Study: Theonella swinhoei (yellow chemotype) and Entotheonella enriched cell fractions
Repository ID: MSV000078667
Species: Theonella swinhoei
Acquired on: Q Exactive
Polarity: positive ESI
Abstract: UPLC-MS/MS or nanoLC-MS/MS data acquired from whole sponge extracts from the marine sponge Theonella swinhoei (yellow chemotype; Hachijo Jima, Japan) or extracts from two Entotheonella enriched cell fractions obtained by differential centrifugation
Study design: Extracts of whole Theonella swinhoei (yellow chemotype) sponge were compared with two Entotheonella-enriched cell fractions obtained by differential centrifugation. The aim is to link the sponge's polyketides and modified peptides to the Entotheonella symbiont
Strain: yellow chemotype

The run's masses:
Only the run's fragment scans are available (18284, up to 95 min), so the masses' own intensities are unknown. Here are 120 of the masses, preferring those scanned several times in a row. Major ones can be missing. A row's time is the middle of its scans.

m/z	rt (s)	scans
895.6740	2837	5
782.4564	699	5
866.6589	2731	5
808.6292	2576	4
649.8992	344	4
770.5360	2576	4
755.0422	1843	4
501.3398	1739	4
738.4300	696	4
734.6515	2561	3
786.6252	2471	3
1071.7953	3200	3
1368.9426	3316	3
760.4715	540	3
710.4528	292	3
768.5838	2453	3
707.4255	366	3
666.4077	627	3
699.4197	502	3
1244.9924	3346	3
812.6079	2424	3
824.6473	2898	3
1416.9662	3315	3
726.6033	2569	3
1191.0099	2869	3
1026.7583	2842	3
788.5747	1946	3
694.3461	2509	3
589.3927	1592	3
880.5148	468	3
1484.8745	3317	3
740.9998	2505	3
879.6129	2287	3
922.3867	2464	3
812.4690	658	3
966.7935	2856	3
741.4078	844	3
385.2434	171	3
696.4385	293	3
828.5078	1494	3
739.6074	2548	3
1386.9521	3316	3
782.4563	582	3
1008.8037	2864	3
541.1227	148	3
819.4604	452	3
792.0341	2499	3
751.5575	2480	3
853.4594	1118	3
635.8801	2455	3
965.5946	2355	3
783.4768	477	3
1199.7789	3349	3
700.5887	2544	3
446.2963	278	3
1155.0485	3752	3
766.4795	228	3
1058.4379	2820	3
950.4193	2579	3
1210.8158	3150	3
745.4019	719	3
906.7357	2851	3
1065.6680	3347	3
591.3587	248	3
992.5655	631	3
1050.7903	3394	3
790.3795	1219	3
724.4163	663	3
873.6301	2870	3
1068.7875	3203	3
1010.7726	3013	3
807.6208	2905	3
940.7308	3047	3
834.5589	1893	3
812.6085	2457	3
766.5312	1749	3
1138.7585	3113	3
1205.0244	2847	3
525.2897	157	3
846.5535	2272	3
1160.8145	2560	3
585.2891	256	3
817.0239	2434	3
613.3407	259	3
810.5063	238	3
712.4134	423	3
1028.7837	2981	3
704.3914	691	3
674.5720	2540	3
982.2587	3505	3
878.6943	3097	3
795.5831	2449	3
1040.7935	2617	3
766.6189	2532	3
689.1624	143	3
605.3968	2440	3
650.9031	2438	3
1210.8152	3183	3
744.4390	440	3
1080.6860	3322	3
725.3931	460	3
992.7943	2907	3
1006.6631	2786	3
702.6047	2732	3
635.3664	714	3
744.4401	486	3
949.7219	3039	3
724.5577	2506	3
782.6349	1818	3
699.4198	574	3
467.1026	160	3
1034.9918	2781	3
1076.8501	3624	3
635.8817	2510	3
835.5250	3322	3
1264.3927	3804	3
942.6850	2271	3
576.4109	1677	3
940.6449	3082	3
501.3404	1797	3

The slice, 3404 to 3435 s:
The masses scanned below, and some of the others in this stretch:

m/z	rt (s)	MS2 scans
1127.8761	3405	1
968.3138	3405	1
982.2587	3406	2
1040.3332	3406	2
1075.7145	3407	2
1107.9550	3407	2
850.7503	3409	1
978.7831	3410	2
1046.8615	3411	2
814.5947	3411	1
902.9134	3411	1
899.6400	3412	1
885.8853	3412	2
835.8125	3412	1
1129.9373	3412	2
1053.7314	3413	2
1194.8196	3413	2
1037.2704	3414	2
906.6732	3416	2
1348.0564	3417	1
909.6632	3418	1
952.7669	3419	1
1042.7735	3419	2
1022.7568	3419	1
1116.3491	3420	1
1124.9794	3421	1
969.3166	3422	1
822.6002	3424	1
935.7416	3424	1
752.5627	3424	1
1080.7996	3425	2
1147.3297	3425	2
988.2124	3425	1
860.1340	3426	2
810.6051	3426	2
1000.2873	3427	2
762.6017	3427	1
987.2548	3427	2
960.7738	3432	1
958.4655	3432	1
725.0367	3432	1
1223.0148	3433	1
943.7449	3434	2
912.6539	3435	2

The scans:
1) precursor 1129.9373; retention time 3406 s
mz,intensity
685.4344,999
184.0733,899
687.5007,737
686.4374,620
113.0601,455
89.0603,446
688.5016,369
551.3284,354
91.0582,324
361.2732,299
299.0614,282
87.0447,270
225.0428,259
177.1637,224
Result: Low-mass fragments fit 89.0603 C4H9O2+, 87.0447 C4H7O2+. Formula: undetermined. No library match.

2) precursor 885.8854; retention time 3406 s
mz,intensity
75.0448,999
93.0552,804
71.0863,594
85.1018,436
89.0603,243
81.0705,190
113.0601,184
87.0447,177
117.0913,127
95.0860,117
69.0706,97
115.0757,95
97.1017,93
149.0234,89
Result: Tentatively the lipid MG O-25:0 (C28H58O3, [2M+H]+). Another ion of the same compound would help confirm this. Confidence 0.54.
Peak assignments: 69.0706 C5H9+; 71.0863 C5H11+; 75.0448 C3H7O2+; 81.0705 C6H9+; 85.1018 C6H13+; 87.0447 C4H7O2+; 93.0552 C3H9O3+; 95.0860 C7H11+; 97.1017 C7H13+; 113.0601 C6H9O2+; 115.0757 C6H11O2+; 117.0913 C6H13O2+

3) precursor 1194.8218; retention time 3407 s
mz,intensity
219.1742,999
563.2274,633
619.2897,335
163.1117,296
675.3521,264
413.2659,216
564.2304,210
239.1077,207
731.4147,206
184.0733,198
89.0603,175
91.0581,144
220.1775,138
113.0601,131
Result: Low-mass fragments fit 89.0603 C4H9O2+. Formula: undetermined. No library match.

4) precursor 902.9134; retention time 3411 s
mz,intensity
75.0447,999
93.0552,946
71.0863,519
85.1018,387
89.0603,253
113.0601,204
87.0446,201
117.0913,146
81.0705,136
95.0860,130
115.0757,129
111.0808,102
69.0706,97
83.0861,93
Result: Elutes with scan 2, and the two masses fit one molecule, C28H58O3, as [2M+H]+ there and [2M+NH4]+ here. The ion is then C56H120NO6+.
Peak assignments: 69.0706 C5H9+; 71.0863 C5H11+; 75.0447 C3H7O2+; 81.0705 C6H9+; 83.0861 C6H11+; 85.1018 C6H13+; 87.0446 C4H7O2+; 93.0552 C3H9O3+; 95.0860 C7H11+; 111.0808 C7H11O+; 113.0601 C6H9O2+; 115.0757 C6H11O2+; 117.0913 C6H13O2+

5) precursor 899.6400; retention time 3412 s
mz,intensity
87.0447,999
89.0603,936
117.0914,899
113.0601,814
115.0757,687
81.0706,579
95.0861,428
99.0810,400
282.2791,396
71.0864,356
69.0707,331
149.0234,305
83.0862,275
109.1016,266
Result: Low-mass fragments fit 89.0603 C4H9O2+, 87.0447 C4H7O2+, 83.0862 C6H11+, 81.0706 C6H9+, 71.0864 C5H11+, 69.0707 C5H9+. Formula: undetermined. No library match.

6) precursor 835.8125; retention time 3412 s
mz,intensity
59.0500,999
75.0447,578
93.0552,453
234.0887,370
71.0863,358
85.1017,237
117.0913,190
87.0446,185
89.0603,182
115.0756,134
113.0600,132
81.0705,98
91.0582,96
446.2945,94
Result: Low-mass fragments fit 89.0603 C4H9O2+, 87.0446 C4H7O2+, 85.1017 C6H13+, 81.0705 C6H9+, 75.0447 C3H7O2+, 71.0863 C5H11+, 59.0500 C3H7O+. Formula: undetermined. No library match.

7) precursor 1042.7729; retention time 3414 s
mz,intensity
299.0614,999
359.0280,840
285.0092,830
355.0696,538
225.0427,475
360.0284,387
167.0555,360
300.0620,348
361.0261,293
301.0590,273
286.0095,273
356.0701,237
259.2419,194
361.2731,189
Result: Reads as siloxane background ion. Confidence 0.95.

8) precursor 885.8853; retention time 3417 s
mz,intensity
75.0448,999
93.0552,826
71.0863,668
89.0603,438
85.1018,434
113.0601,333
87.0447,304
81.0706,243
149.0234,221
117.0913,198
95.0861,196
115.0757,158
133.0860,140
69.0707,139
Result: Tentatively the lipid MG O-25:0 (C28H58O3, [2M+H]+). Another ion of the same compound would help confirm this. Confidence 0.54.
Peak assignments: 69.0707 C5H9+; 71.0863 C5H11+; 75.0448 C3H7O2+; 81.0706 C6H9+; 85.1018 C6H13+; 87.0447 C4H7O2+; 93.0552 C3H9O3+; 95.0861 C7H11+; 113.0601 C6H9O2+; 115.0757 C6H11O2+; 117.0913 C6H13O2+

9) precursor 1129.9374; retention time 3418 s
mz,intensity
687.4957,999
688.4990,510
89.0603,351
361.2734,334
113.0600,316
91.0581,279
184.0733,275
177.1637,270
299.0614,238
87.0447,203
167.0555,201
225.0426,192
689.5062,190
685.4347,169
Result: Low-mass fragments fit 89.0603 C4H9O2+, 87.0447 C4H7O2+. Formula: undetermined. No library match.

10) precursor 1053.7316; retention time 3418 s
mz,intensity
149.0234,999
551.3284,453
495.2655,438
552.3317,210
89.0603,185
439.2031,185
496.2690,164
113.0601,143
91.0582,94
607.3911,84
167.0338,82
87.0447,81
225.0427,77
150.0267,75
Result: Low-mass fragments fit 89.0603 C4H9O2+, 87.0447 C4H7O2+. Formula: undetermined. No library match.

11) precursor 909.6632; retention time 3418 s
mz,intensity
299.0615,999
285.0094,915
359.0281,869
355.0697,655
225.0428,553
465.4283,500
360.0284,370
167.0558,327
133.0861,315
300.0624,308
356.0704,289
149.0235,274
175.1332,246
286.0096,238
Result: Reads as siloxane background ion. Confidence 0.95.

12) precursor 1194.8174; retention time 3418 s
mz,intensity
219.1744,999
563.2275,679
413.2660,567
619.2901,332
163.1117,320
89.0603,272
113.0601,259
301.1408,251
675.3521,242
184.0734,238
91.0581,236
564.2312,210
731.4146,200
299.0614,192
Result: Low-mass fragments fit 89.0603 C4H9O2+. Formula: undetermined. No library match.

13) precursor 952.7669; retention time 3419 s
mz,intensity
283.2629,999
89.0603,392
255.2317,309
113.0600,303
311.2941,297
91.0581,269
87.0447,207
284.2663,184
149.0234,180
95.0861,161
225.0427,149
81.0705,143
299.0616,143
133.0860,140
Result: Low-mass fragments fit 89.0603 C4H9O2+, 87.0447 C4H7O2+, 81.0705 C6H9+. Formula: undetermined. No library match.

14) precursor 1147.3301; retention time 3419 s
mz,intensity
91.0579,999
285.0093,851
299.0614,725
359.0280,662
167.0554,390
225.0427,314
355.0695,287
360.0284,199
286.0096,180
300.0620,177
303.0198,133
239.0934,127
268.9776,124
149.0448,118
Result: Reads as siloxane background ion. Confidence 0.95.

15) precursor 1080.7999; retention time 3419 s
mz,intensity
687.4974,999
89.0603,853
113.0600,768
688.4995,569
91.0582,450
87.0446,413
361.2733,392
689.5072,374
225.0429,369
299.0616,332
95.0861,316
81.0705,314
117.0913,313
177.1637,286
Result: Low-mass fragments fit 89.0603 C4H9O2+, 87.0446 C4H7O2+, 81.0705 C6H9+. Formula: undetermined. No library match.

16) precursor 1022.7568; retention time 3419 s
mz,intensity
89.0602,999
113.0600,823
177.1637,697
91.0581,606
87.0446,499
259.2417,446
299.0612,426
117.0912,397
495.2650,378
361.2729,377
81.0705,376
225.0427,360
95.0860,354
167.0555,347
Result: Tentative composition C51H108NO18+. The call may need more than this one scan. Confidence 0.56.
Peak assignments: 81.0705 C6H9+; 87.0446 C4H7O2+; 89.0602 C4H9O2+; 95.0860 C7H11+; 113.0600 C6H9O2+; 117.0912 C6H13O2+; 167.0555 C5H11O6+; 177.1637 C13H21+; 259.2417 C19H31+; 361.2729 C23H37O3+

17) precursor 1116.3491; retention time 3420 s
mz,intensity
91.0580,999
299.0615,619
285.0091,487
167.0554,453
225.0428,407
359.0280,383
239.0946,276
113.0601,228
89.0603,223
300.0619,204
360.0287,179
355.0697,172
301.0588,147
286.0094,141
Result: Reads as siloxane background ion. Confidence 0.95.

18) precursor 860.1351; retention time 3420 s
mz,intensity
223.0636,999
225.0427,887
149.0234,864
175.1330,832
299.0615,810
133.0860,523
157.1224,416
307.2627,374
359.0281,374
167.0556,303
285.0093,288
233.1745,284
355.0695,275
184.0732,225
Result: Reads as siloxane background ion. Confidence 0.95.

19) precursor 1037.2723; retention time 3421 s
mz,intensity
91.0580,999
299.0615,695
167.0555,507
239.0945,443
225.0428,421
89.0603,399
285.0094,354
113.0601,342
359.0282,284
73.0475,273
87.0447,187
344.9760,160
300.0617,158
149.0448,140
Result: Reads as siloxane background ion. Confidence 0.95.

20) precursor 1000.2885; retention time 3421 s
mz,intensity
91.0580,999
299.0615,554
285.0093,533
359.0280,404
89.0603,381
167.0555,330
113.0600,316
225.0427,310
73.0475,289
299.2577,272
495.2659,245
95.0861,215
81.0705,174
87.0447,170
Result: Low-mass fragments fit 89.0603 C4H9O2+, 87.0447 C4H7O2+, 81.0705 C6H9+. Formula: undetermined. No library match.

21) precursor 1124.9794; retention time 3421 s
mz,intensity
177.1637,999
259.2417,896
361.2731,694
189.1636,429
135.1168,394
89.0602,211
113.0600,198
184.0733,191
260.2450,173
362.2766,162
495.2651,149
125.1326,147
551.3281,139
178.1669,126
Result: Low-mass fragments fit 125.1326 C9H17+, 89.0602 C4H9O2+. Formula: undetermined. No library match.

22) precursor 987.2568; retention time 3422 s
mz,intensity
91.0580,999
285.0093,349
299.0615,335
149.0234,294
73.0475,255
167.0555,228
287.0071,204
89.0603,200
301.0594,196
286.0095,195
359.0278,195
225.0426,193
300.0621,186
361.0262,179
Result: Low-mass fragments fit 89.0603 C4H9O2+. Formula: undetermined. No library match.

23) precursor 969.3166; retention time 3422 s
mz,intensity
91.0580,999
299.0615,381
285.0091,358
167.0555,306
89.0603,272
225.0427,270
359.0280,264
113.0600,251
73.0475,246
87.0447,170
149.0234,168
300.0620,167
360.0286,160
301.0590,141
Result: Low-mass fragments fit 89.0603 C4H9O2+, 87.0447 C4H7O2+. Formula: undetermined. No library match.

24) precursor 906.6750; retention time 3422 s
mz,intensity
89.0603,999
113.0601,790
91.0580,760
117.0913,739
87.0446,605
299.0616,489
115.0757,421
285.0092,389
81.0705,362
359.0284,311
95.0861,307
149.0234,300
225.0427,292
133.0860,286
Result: Low-mass fragments fit 89.0603 C4H9O2+, 87.0446 C4H7O2+, 81.0705 C6H9+. Formula: undetermined. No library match.

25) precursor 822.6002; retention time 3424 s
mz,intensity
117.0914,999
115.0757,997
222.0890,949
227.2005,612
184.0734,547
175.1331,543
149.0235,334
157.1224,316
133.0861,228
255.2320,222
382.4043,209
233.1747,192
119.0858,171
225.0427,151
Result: Precursor ion composition C47H85NO8P+; no structure assigned.
Peak assignments: 115.0757 C6H11O2+; 117.0914 C6H13O2+; 119.0858 C9H11+; 157.1224 C9H17O2+; 175.1331 C9H19O3+; 184.0734 C5H15NO4P+; 222.0890 C8H17NO4P+; 227.2005 C14H27O2+; 233.1747 C12H25O4+; 255.2320 C16H31O2+; 382.4043 C25H52NO+

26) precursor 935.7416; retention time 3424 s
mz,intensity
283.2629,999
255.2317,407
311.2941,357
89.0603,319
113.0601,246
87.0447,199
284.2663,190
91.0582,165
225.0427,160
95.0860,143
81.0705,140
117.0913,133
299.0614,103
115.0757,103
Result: Tentative composition C54H104NaO10+. The call may need more than this one scan. Confidence 0.53.
Peak assignments: 81.0705 C6H9+; 87.0447 C4H7O2+; 95.0860 C7H11+; 113.0601 C6H9O2+; 115.0757 C6H11O2+; 117.0913 C6H13O2+; 225.0427 C10H9O6+; 255.2317 C16H31O2+; 283.2629 C18H35O2+; 311.2941 C20H39O2+

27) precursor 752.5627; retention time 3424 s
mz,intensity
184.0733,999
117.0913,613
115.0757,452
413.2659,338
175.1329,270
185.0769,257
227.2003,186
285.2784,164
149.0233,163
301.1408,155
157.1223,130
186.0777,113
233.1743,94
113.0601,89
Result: Level 4: C43H79NO7P+.
Peak assignments: 113.0601 C6H9O2+; 115.0757 C6H11O2+; 117.0913 C6H13O2+; 157.1223 C9H17O2+; 175.1329 C9H19O3+; 184.0733 C5H15NO4P+; 227.2003 C14H27O2+; 233.1743 C12H25O4+; 285.2784 C18H37O2+; 301.1408 C11H26O7P+

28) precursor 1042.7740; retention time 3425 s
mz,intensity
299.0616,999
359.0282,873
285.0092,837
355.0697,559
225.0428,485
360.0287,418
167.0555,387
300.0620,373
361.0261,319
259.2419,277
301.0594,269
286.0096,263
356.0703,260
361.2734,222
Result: Reads as siloxane background ion. Confidence 0.95.

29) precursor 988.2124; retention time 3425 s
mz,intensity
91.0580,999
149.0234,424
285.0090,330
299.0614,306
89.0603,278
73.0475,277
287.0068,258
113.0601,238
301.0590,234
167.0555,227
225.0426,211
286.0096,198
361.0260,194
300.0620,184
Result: Low-mass fragments fit 89.0603 C4H9O2+. Formula: undetermined. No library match.

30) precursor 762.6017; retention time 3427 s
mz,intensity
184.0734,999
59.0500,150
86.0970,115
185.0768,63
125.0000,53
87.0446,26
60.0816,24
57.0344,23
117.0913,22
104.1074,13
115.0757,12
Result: [M+H]+ of PC 34:0, C42H84NO8P (rule-based lipid annotation).
Peak assignments: 59.0500 C3H7O+; 86.0970 C5H12N+; 125.0000 C2H6O4P+; 184.0734 C5H15NO4P+

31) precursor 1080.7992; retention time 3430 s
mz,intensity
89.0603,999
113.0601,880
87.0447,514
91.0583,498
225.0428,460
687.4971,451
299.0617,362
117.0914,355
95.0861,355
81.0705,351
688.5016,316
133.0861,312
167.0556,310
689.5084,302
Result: Low-mass fragments fit 89.0603 C4H9O2+, 87.0447 C4H7O2+, 81.0705 C6H9+. Formula: undetermined. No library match.

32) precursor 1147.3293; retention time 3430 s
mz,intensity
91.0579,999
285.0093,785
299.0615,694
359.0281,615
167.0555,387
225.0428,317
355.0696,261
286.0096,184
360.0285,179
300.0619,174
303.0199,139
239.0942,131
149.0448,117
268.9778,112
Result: Reads as siloxane background ion. Confidence 0.95.

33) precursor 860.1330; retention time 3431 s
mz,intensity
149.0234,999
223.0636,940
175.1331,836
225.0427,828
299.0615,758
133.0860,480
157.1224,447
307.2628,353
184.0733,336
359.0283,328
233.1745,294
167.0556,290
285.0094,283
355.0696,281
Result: Reads as siloxane background ion. Confidence 0.95.

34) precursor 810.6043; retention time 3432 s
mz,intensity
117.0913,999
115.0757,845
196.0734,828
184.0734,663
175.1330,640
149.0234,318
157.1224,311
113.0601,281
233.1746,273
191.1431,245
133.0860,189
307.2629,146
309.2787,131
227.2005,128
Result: Level 3: PC 38:4 | C46H84NO8P | [M+H]+.
Peak assignments: 113.0601 C6H9O2+; 115.0757 C6H11O2+; 117.0913 C6H13O2+; 157.1224 C9H17O2+; 175.1330 C9H19O3+; 184.0734 C5H15NO4P+; 191.1431 C13H19O+; 196.0734 C6H15NO4P+; 227.2005 C14H27O2+; 233.1746 C12H25O4+; 307.2629 C20H35O2+; 309.2787 C20H37O2+

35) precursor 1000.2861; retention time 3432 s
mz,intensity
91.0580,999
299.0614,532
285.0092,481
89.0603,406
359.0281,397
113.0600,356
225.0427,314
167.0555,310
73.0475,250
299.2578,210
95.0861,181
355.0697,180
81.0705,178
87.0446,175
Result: Low-mass fragments fit 89.0603 C4H9O2+, 87.0446 C4H7O2+, 81.0705 C6H9+. Formula: undetermined. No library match.

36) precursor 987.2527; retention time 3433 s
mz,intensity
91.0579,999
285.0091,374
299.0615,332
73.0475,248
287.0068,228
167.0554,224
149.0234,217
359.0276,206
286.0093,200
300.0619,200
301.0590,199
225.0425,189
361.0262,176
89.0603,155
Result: Low-mass fragments fit 89.0603 C4H9O2+. Formula: undetermined. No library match.

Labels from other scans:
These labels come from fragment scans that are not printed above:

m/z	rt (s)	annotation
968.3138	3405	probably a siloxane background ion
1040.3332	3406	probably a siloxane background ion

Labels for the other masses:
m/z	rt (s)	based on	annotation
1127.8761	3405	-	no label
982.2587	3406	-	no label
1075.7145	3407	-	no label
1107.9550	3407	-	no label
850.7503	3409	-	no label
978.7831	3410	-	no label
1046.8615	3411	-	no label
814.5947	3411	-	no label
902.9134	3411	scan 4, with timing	probably [2M+NH4]+ of the molecule that gives 885.8853 (tentatively MG O-25:0)
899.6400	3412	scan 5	no label
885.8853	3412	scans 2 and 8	tentatively MG O-25:0, C28H58O3 [2M+H]+
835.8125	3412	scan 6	no label
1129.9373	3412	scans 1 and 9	no label
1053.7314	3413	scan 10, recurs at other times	no label (perhaps background, or a peak's tail)
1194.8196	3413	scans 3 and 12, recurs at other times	no label (perhaps background, or a peak's tail)
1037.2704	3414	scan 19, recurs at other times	probably a siloxane background ion (perhaps background, or a peak's tail)
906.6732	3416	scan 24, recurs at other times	no label (perhaps background, or a peak's tail)
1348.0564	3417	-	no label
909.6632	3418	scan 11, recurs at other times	probably a siloxane background ion (perhaps background, or a peak's tail)
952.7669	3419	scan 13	no label
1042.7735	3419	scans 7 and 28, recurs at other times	probably a siloxane background ion (perhaps background, or a peak's tail)
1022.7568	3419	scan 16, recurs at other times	tentatively C51H108NO18+ (perhaps background, or a peak's tail)
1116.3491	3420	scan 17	probably a siloxane background ion
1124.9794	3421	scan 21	no label
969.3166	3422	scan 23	no label
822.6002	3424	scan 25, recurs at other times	C47H85NO8P+ (perhaps background, or a peak's tail)
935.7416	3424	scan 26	tentatively C54H104NaO10+
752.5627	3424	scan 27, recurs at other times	C43H79NO7P+ (perhaps background, or a peak's tail)
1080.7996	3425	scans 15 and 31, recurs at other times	no label (perhaps background, or a peak's tail)
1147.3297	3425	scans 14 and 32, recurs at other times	probably a siloxane background ion (perhaps background, or a peak's tail)
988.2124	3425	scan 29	no label
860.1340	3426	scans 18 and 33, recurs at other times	probably a siloxane background ion (perhaps background, or a peak's tail)
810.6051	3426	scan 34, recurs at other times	PC 38:4, C46H84NO8P [M+H]+ (perhaps background, or a peak's tail)
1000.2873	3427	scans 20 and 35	no label
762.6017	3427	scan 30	PC 34:0, C42H84NO8P [M+H]+
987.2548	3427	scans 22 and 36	no label
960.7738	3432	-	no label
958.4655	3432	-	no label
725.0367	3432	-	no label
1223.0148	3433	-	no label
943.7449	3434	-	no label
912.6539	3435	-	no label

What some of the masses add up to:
- At 3412 s, 2 masses probably come from one molecule, tentatively MG O-25:0 (C28H58O3): 885.8853 [2M+H]+ and 902.9134 [2M+NH4]+.